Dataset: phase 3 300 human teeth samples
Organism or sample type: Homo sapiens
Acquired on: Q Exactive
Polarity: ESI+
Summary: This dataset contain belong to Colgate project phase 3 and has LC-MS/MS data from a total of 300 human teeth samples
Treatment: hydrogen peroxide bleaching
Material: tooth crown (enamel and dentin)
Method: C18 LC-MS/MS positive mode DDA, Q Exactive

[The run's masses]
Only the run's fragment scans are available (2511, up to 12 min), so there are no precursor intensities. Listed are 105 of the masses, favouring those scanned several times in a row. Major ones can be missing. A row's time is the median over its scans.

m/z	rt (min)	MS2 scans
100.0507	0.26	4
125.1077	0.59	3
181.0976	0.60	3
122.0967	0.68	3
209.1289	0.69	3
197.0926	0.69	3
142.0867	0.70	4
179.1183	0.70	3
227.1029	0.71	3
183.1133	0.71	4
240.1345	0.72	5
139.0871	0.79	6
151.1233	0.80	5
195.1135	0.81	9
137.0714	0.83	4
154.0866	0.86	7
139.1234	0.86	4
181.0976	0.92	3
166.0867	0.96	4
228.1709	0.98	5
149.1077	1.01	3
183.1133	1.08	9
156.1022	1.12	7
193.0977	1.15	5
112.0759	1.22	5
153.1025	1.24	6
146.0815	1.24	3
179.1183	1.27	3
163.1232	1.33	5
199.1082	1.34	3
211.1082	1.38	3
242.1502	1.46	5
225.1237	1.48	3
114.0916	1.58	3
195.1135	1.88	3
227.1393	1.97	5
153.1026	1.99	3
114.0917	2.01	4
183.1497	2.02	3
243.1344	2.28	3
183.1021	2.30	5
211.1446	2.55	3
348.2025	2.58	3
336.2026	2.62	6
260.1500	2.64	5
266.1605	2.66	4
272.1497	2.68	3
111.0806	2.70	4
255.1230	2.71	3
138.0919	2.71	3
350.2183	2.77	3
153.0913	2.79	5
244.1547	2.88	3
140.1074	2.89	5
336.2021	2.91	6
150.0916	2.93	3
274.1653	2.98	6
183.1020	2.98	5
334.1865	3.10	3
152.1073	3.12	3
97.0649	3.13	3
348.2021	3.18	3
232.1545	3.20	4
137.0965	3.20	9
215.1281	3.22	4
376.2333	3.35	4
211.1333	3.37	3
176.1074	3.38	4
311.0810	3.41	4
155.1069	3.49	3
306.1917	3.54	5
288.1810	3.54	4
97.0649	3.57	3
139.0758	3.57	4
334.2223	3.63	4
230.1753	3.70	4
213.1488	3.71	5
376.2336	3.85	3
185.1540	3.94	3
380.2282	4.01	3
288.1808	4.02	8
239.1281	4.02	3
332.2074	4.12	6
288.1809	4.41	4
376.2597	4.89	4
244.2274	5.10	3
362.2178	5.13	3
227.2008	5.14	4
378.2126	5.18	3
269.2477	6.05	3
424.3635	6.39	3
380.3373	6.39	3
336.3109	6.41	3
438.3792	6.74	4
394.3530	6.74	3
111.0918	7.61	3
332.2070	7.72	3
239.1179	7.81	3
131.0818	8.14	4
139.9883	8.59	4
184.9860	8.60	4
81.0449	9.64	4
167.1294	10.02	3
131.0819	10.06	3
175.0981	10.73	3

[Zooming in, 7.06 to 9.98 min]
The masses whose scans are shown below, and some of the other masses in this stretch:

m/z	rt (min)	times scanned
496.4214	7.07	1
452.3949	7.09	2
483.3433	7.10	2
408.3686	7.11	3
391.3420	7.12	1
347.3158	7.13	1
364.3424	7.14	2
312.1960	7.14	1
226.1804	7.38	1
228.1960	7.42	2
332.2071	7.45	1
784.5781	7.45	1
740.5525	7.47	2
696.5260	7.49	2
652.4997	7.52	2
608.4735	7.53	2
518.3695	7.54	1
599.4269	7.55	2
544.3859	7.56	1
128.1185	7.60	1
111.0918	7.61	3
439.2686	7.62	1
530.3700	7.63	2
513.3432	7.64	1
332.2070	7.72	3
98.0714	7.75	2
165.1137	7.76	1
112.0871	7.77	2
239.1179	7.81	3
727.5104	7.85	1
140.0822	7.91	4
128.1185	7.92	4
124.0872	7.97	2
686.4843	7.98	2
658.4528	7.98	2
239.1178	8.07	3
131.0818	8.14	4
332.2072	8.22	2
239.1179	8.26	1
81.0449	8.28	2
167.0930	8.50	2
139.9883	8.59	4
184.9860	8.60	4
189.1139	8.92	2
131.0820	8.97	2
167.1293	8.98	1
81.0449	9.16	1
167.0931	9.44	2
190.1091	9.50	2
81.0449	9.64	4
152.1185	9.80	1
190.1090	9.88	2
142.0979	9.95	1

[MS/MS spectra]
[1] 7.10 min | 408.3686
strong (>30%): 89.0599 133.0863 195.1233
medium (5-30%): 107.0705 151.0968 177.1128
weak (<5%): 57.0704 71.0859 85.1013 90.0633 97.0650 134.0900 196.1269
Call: [M+NH4]+ of C22H46O5; a weak lead is 2-[2-[2-(2-tetradecoxyethoxy)ethoxy]ethoxy]ethanol, CCCCCCCCCCCCCCOCCOCCOCCOCCO or something close to it. Confidence 0.65.
Annotated peaks:
  107.0705 = C4H11O3+
  151.0968 = C6H15O4+
  195.1233 = C8H19O5+

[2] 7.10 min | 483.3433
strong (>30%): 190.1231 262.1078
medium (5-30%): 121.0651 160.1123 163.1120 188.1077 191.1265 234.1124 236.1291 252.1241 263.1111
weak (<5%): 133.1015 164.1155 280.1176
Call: Tentative composition C26H47N2O6+. Another ion of the same compound would help confirm this. Confidence 0.75.
Annotated peaks:
  121.0651 = C8H9O+
  160.1123 = C11H14N+
  163.1120 = C11H15O+
  188.1077 = C12H14NO+
  190.1231 = C12H16NO+
  234.1124 = C13H16NO3+
  236.1291 = C13H18NO3+
  252.1241 = C13H18NO4+
  262.1078 = C14H16NO4+

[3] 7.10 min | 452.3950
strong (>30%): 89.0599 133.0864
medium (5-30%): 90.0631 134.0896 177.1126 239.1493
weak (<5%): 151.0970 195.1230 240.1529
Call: Likely CCCCCCCCCCCCCCOCCOCCOCCOCCOCCO or a close isomer (C24H50O6, [M+NH4]+). Confidence 0.73.
Annotated peaks:
  151.0970 = C6H15O4+
  195.1230 = C8H19O5+
  239.1493 = C10H23O6+

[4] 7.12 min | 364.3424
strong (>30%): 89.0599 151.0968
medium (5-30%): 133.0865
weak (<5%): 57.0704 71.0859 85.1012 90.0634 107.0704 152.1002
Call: [M+NH4]+ of C20H42O4; a weak lead is 2-[2-(2-tetradecoxyethoxy)ethoxy]ethanol, CCCCCCCCCCCCCCOCCOCCOCCO or something close to it. Confidence 0.60.
Annotated peaks:
  107.0704 = C4H11O3+
  151.0968 = C6H15O4+

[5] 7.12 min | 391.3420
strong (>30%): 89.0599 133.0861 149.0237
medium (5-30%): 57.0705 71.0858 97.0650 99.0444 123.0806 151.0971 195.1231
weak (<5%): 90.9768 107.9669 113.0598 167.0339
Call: Elutes with scan 1, and together they fit one molecule, C22H46O5, as [M+NH4]+ there and [M+H]+ here. That would make the ion C22H47O5+.
Annotated peaks:
  57.0705 = C4H9+
  71.0858 = C5H11+
  97.0650 = C6H9O+
  99.0444 = C5H7O2+
  113.0598 = C6H9O2+
  151.0971 = C6H15O4+
  195.1231 = C8H19O5+
Candidates for C22H46O5 [M+H]+, with the chance of each:
  2-[2-[2-(2-tetradecoxyethoxy)ethoxy]ethoxy]ethanol, CCCCCCCCCCCCCCOCCOCCOCCOCCO, p=0.49
  not listed, p=0.51

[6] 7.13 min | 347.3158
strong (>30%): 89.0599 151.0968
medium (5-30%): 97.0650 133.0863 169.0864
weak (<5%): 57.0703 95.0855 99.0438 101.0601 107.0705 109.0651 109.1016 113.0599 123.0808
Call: Elutes with scan 4, and the two masses fit one molecule, C20H42O4, as [M+NH4]+ there and [M+H]+ here. [M+H]+ of C20H42O4; a weak lead is 2-[2-(2-tetradecoxyethoxy)ethoxy]ethanol, CCCCCCCCCCCCCCOCCOCCOCCO or something close to it. Confidence 0.56.
Annotated peaks:
  97.0650 = C6H9O+
  99.0438 = C5H7O2+
  101.0601 = C5H9O2+
  107.0705 = C4H11O3+
  151.0968 = C6H15O4+

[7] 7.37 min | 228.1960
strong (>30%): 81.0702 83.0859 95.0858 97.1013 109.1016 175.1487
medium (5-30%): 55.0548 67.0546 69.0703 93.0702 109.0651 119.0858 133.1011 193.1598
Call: Composition C13H26NO2+; not identified further. Confidence 1.00.
Annotated peaks:
  55.0548 = C4H7+
  67.0546 = C5H7+
  69.0703 = C5H9+
  81.0702 = C6H9+
  83.0859 = C6H11+
  93.0702 = C7H9+
  95.0858 = C7H11+
  97.1013 = C7H13+
  109.0651 = C7H9O+
  109.1016 = C8H13+
  119.0858 = C9H11+
  133.1011 = C10H13+
  175.1487 = C13H19+ (2 H2O + NH3 lost)
  193.1598 = C13H21O+ (H2O + NH3 lost)

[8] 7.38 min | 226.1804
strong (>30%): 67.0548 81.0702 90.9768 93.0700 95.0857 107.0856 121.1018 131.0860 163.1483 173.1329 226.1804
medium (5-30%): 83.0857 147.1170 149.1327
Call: Composition C13H24NO2+; not identified further. Confidence 1.00.
Annotated peaks:
  67.0548 = C5H7+
  81.0702 = C6H9+
  83.0857 = C6H11+
  93.0700 = C7H9+
  95.0857 = C7H11+
  107.0856 = C8H11+
  121.1018 = C9H13+
  131.0860 = C10H11+
  147.1170 = C11H15+
  149.1327 = C11H17+ (C2H7NO2 lost)
  163.1483 = C12H19+ (CH5NO2 lost)
  173.1329 = C13H17+ (2 H2O + NH3 lost)
  226.1804 = C13H24NO2+ (precursor)

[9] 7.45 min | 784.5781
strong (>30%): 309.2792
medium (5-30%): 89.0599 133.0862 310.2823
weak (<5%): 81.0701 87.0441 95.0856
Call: C40H82NO13+; most likely C40H78O13 as [M+NH4]+. No structure assigned. Confidence 0.98.
Annotated peaks:
  89.0599 = C4H9O2+
  133.0862 = C6H13O3+
  309.2792 = C20H37O2+
Candidates for C40H78O13 [M+NH4]+, with the chance of each:
  CCCCCCCCC=CCCCCCCCC(=O)OCCOCCOCCOCCOCCOCCOCCOCCOCCOCCOCCO (in silico), p=0.20
  not listed, p=0.80

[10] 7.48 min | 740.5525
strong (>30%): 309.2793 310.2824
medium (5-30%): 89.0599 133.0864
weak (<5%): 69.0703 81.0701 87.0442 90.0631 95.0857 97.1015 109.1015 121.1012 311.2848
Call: C38H78NO12+; most likely C38H74O12 as [M+NH4]+. No structure assigned. Confidence 0.99.
Annotated peaks:
  89.0599 = C4H9O2+
  133.0864 = C6H13O3+
  309.2793 = C20H37O2+
Candidates for C38H74O12 [M+NH4]+, with the chance of each:
  CCCCCCCCC=CCCCCCCCC(=O)OCCOCCOCCOCCOCCOCCOCCOCCOCCOCCO (in silico), p=0.22
  not listed, p=0.78

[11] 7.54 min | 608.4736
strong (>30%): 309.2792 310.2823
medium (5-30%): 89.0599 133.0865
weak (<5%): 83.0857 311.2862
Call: C32H66NO9+; most likely C32H62O9 as [M+NH4]+. No structure assigned. Confidence 1.00.
Annotated peaks:
  309.2792 = C20H37O2+
Candidates for C32H62O9 [M+NH4]+, with the chance of each:
  CCCCCCCCC=CCCCCCCCC(=O)OCCOCCOCCOCCOCCOCCOCCO (in silico), p=0.17
  not listed, p=0.83

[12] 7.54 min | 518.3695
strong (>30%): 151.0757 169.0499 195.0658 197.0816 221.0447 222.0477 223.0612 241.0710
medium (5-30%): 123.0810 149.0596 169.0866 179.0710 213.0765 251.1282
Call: C27H52NO8+; most likely C27H48O8 as [M+NH4]+. No structure assigned. Confidence 0.92.
Annotated peaks:
  149.0596 = C9H9O2+
  151.0757 = C9H11O2+
  169.0499 = C8H9O4+
  169.0866 = C9H13O3+
  179.0710 = C10H11O3+
  195.0658 = C10H11O4+
  197.0816 = C10H13O4+
  213.0765 = C10H13O5+
  221.0447 = C11H9O5+
  223.0612 = C11H11O5+
  241.0710 = C11H13O6+
  251.1282 = C14H19O4+

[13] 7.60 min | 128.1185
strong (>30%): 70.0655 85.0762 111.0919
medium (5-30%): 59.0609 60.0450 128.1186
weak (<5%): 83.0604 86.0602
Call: Composition C6H14N3+; not identified further. Confidence 1.00.
Annotated peaks:
  59.0609 = C2H7N2+ (C4H7N lost)
  70.0655 = C4H8N+ (C2H6N2 lost)
  83.0604 = C4H7N2+ (C2H7N lost)
  85.0762 = C4H9N2+ (C2H5N lost)
  111.0919 = C6H11N2+ (NH3 lost)
  128.1186 = C6H14N3+ (precursor)
Candidates for C6H13N3 [M+H]+, with the chance of each:
  2-(2-methyl-4,5-dihydroimidazol-1-yl)ethanamine, CC1=NCCN1CCN, p=0.10
  not listed, p=0.90

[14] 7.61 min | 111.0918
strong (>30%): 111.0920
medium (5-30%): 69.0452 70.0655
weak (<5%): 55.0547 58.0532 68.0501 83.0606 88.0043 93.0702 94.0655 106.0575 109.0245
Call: Composition C6H11N2+; not identified further. Confidence 1.00.
Annotated peaks:
  55.0547 = C4H7+ (C2H4N2 lost)
  68.0501 = C4H6N+ (C2H5N lost)
  69.0452 = C3H5N2+ (C3H6 lost)
  70.0655 = C4H8N+ (C2H3N lost)
  83.0606 = C4H7N2+ (C2H4 lost)
  94.0655 = C6H8N+ (NH3 lost)
  111.0920 = C6H11N2+ (precursor)

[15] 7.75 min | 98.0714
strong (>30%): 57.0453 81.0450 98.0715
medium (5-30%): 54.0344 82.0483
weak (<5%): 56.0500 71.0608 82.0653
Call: Composition C4H8N3+; not identified further. Confidence 1.00.
Annotated peaks:
  54.0344 = C3H4N+ (CH4N2 lost)
  57.0453 = C2H5N2+ (C2H3N lost)
  71.0608 = C3H7N2+ (HCN lost)
  81.0450 = C4H5N2+ (NH3 lost)
  98.0715 = C4H8N3+ (precursor)

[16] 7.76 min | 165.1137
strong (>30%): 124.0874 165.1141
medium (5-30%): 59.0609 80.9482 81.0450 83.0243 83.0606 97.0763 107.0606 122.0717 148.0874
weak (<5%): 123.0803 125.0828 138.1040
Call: Composition C8H13N4+; not identified further. Confidence 1.00.
Annotated peaks:
  59.0609 = C2H7N2+
  81.0450 = C4H5N2+ (C4H8N2 lost)
  83.0606 = C4H7N2+ (C4H6N2 lost)
  97.0763 = C5H9N2+ (C3H4N2 lost)
  107.0606 = C6H7N2+ (C2H6N2 lost)
  122.0717 = C6H8N3+ (C2H5N lost)
  124.0874 = C6H10N3+ (C2H3N lost)
  125.0828 = C5H9N4+ (C3H4 lost)
  148.0874 = C8H10N3+ (NH3 lost)
  165.1141 = C8H13N4+ (precursor)

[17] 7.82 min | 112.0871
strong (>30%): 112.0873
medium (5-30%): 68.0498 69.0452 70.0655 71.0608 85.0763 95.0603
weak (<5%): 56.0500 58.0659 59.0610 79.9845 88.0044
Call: Composition C5H10N3+; not identified further. Confidence 1.00.
Annotated peaks:
  56.0500 = C3H6N+ (C2H4N2 lost)
  58.0659 = C3H8N+ (C2H2N2 lost)
  59.0610 = C2H7N2+ (C3H3N lost)
  68.0498 = C4H6N+ (CH4N2 lost)
  69.0452 = C3H5N2+ (C2H5N lost)
  70.0655 = C4H8N+ (CH2N2 lost)
  71.0608 = C3H7N2+ (C2H3N lost)
  85.0763 = C4H9N2+ (HCN lost)
  95.0603 = C5H7N2+ (NH3 lost)
  112.0873 = C5H10N3+ (precursor)

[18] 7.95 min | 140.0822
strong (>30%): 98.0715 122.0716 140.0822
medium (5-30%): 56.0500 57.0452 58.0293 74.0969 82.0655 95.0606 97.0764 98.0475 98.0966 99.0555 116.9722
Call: C6H10N3O+; most likely C6H9N3O as [M+H]+. No structure assigned. Confidence 0.84.
Annotated peaks:
  56.0500 = C3H6N+ (C3H4N2O lost)
  57.0452 = C2H5N2+ (C4H5NO lost)
  58.0293 = C2H4NO+ (C4H6N2 lost)
  82.0655 = C5H8N+ (CH2N2O lost)
  95.0606 = C5H7N2+ (CH3NO lost)
  97.0764 = C5H9N2+ (HNCO lost)
  98.0715 = C4H8N3+ (C2H2O lost)
  99.0555 = C4H7N2O+ (C2H3N lost)
  122.0716 = C6H8N3+ (H2O lost)
  140.0822 = C6H10N3O+ (precursor)

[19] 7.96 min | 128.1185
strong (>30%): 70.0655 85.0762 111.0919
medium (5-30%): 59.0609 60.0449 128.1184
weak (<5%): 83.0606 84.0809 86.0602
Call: Composition C6H14N3+; not identified further. Confidence 1.00.
Annotated peaks:
  59.0609 = C2H7N2+ (C4H7N lost)
  70.0655 = C4H8N+ (C2H6N2 lost)
  85.0762 = C4H9N2+ (C2H5N lost)
  111.0919 = C6H11N2+ (NH3 lost)
  128.1184 = C6H14N3+ (precursor)
Candidates for C6H13N3 [M+H]+, with the chance of each:
  2-(2-methyl-4,5-dihydroimidazol-1-yl)ethanamine, CC1=NCCN1CCN, p=0.10
  not listed, p=0.90

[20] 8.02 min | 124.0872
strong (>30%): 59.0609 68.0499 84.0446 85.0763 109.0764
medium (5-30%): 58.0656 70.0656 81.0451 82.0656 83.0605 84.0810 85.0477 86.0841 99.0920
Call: Composition C6H10N3+; not identified further. Confidence 0.94.
Annotated peaks:
  58.0656 = C3H8N+ (C3H2N2 lost)
  59.0609 = C2H7N2+ (C4H3N lost)
  68.0499 = C4H6N+ (C2H4N2 lost)
  70.0656 = C4H8N+ (C2H2N2 lost)
  81.0451 = C4H5N2+ (C2H5N lost)
  82.0656 = C5H8N+ (CH2N2 lost)
  83.0605 = C4H7N2+ (C2H3N lost)
  84.0810 = C5H10N+ (CN2 lost)
  85.0763 = C4H9N2+ (C2HN lost)

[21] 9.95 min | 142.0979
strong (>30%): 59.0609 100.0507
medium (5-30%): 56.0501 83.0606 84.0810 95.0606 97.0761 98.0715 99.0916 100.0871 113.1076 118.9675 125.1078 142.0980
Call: Composition C6H12N3O+; not identified further. Confidence 0.98.
Annotated peaks:
  56.0501 = C3H6N+ (C3H6N2O lost)
  59.0609 = C2H7N2+ (C4H5NO lost)
  83.0606 = C4H7N2+ (C2H5NO lost)
  84.0810 = C5H10N+ (CH2N2O lost)
  95.0606 = C5H7N2+ (CH5NO lost)
  97.0761 = C5H9N2+ (CH3NO lost)
  98.0715 = C4H8N3+ (C2H4O lost)
  99.0916 = C5H11N2+ (HNCO lost)
  100.0507 = C3H6N3O+ (C3H6 lost)
  100.0871 = C4H10N3+ (C2H2O lost)
  142.0980 = C6H12N3O+ (precursor)

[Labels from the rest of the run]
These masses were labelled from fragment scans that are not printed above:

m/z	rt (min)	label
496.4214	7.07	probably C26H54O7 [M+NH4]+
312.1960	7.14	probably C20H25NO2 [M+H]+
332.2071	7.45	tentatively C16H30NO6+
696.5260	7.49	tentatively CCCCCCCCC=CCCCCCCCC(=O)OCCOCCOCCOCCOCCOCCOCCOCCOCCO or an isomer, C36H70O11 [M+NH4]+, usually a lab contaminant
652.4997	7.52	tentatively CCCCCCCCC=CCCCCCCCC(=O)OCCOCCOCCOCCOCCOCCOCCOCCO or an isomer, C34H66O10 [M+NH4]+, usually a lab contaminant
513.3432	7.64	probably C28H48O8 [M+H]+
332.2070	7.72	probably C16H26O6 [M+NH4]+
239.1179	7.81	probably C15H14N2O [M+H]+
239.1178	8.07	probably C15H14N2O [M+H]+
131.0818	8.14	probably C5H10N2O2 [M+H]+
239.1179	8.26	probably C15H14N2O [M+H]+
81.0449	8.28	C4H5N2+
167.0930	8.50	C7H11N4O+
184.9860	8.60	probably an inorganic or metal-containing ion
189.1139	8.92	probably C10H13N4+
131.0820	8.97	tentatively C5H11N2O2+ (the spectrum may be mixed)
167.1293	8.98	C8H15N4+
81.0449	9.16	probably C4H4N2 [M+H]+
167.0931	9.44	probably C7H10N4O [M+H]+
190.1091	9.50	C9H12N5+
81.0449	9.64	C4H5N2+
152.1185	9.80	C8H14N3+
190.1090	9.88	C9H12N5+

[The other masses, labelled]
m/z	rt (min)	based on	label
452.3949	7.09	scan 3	likely CCCCCCCCCCCCCCOCCOCCOCCOCCOCCO or an isomer, C24H50O6 [M+NH4]+, usually a lab contaminant
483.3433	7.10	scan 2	tentatively C26H47N2O6+
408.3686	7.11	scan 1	tentatively 2-[2-[2-(2-tetradecoxyethoxy)ethoxy]ethoxy]ethanol or an isomer, C22H46O5 [M+NH4]+, usually a lab contaminant
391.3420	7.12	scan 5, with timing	probably [M+H]+ of the molecule that gives 408.3686 (C22H46O5), usually a lab contaminant
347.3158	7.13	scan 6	tentatively 2-[2-(2-tetradecoxyethoxy)ethoxy]ethanol or an isomer, C20H42O4 [M+H]+, usually a lab contaminant
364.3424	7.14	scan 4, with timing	probably [M+NH4]+ of the molecule that gives 347.3158 (tentatively 2-[2-(2-tetradecoxyethoxy)ethoxy]ethanol or an isomer), usually a lab contaminant
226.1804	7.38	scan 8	C13H24NO2+
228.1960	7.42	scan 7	C13H26NO2+
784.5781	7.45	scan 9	probably C40H78O13 [M+NH4]+
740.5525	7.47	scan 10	probably C38H74O12 [M+NH4]+
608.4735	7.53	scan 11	probably C32H62O9 [M+NH4]+
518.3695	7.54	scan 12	probably C27H48O8 [M+NH4]+
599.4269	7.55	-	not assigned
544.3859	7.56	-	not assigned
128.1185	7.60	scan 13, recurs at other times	C6H14N3+ (perhaps background, or a peak's tail)
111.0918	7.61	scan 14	C6H11N2+
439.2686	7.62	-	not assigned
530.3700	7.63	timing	probably [M+NH4]+ of the molecule that gives 513.3432 (C28H48O8)
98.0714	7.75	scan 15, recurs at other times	C4H8N3+ (perhaps background, or a peak's tail)
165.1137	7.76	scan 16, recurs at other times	C8H13N4+ (perhaps background, or a peak's tail)
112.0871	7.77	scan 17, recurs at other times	C5H10N3+ (perhaps background, or a peak's tail)
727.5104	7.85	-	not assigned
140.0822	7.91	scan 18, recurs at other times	probably C6H9N3O [M+H]+ (perhaps background, or a peak's tail)
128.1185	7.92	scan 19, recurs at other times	C6H14N3+ (perhaps background, or a peak's tail)
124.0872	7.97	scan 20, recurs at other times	C6H10N3+ (perhaps background, or a peak's tail)
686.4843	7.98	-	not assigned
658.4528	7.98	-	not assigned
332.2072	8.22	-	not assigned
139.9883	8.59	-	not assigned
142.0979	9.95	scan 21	C6H12N3O+

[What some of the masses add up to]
- At 7.11 min, 2 masses probably come from one molecule, tentatively 2-[2-[2-(2-tetradecoxyethoxy)ethoxy]ethoxy]ethanol or an isomer (C22H46O5), usually a lab contaminant: 408.3686 [M+NH4]+ and 391.3420 [M+H]+.
- At 7.13 min, 2 masses probably come from one molecule, tentatively 2-[2-(2-tetradecoxyethoxy)ethoxy]ethanol or an isomer (C20H42O4), usually a lab contaminant: 347.3158 [M+H]+ and 364.3424 [M+NH4]+.
- At 7.64 min, 2 masses probably come from one molecule, C28H48O8: 513.3432 [M+H]+ and 530.3700 [M+NH4]+.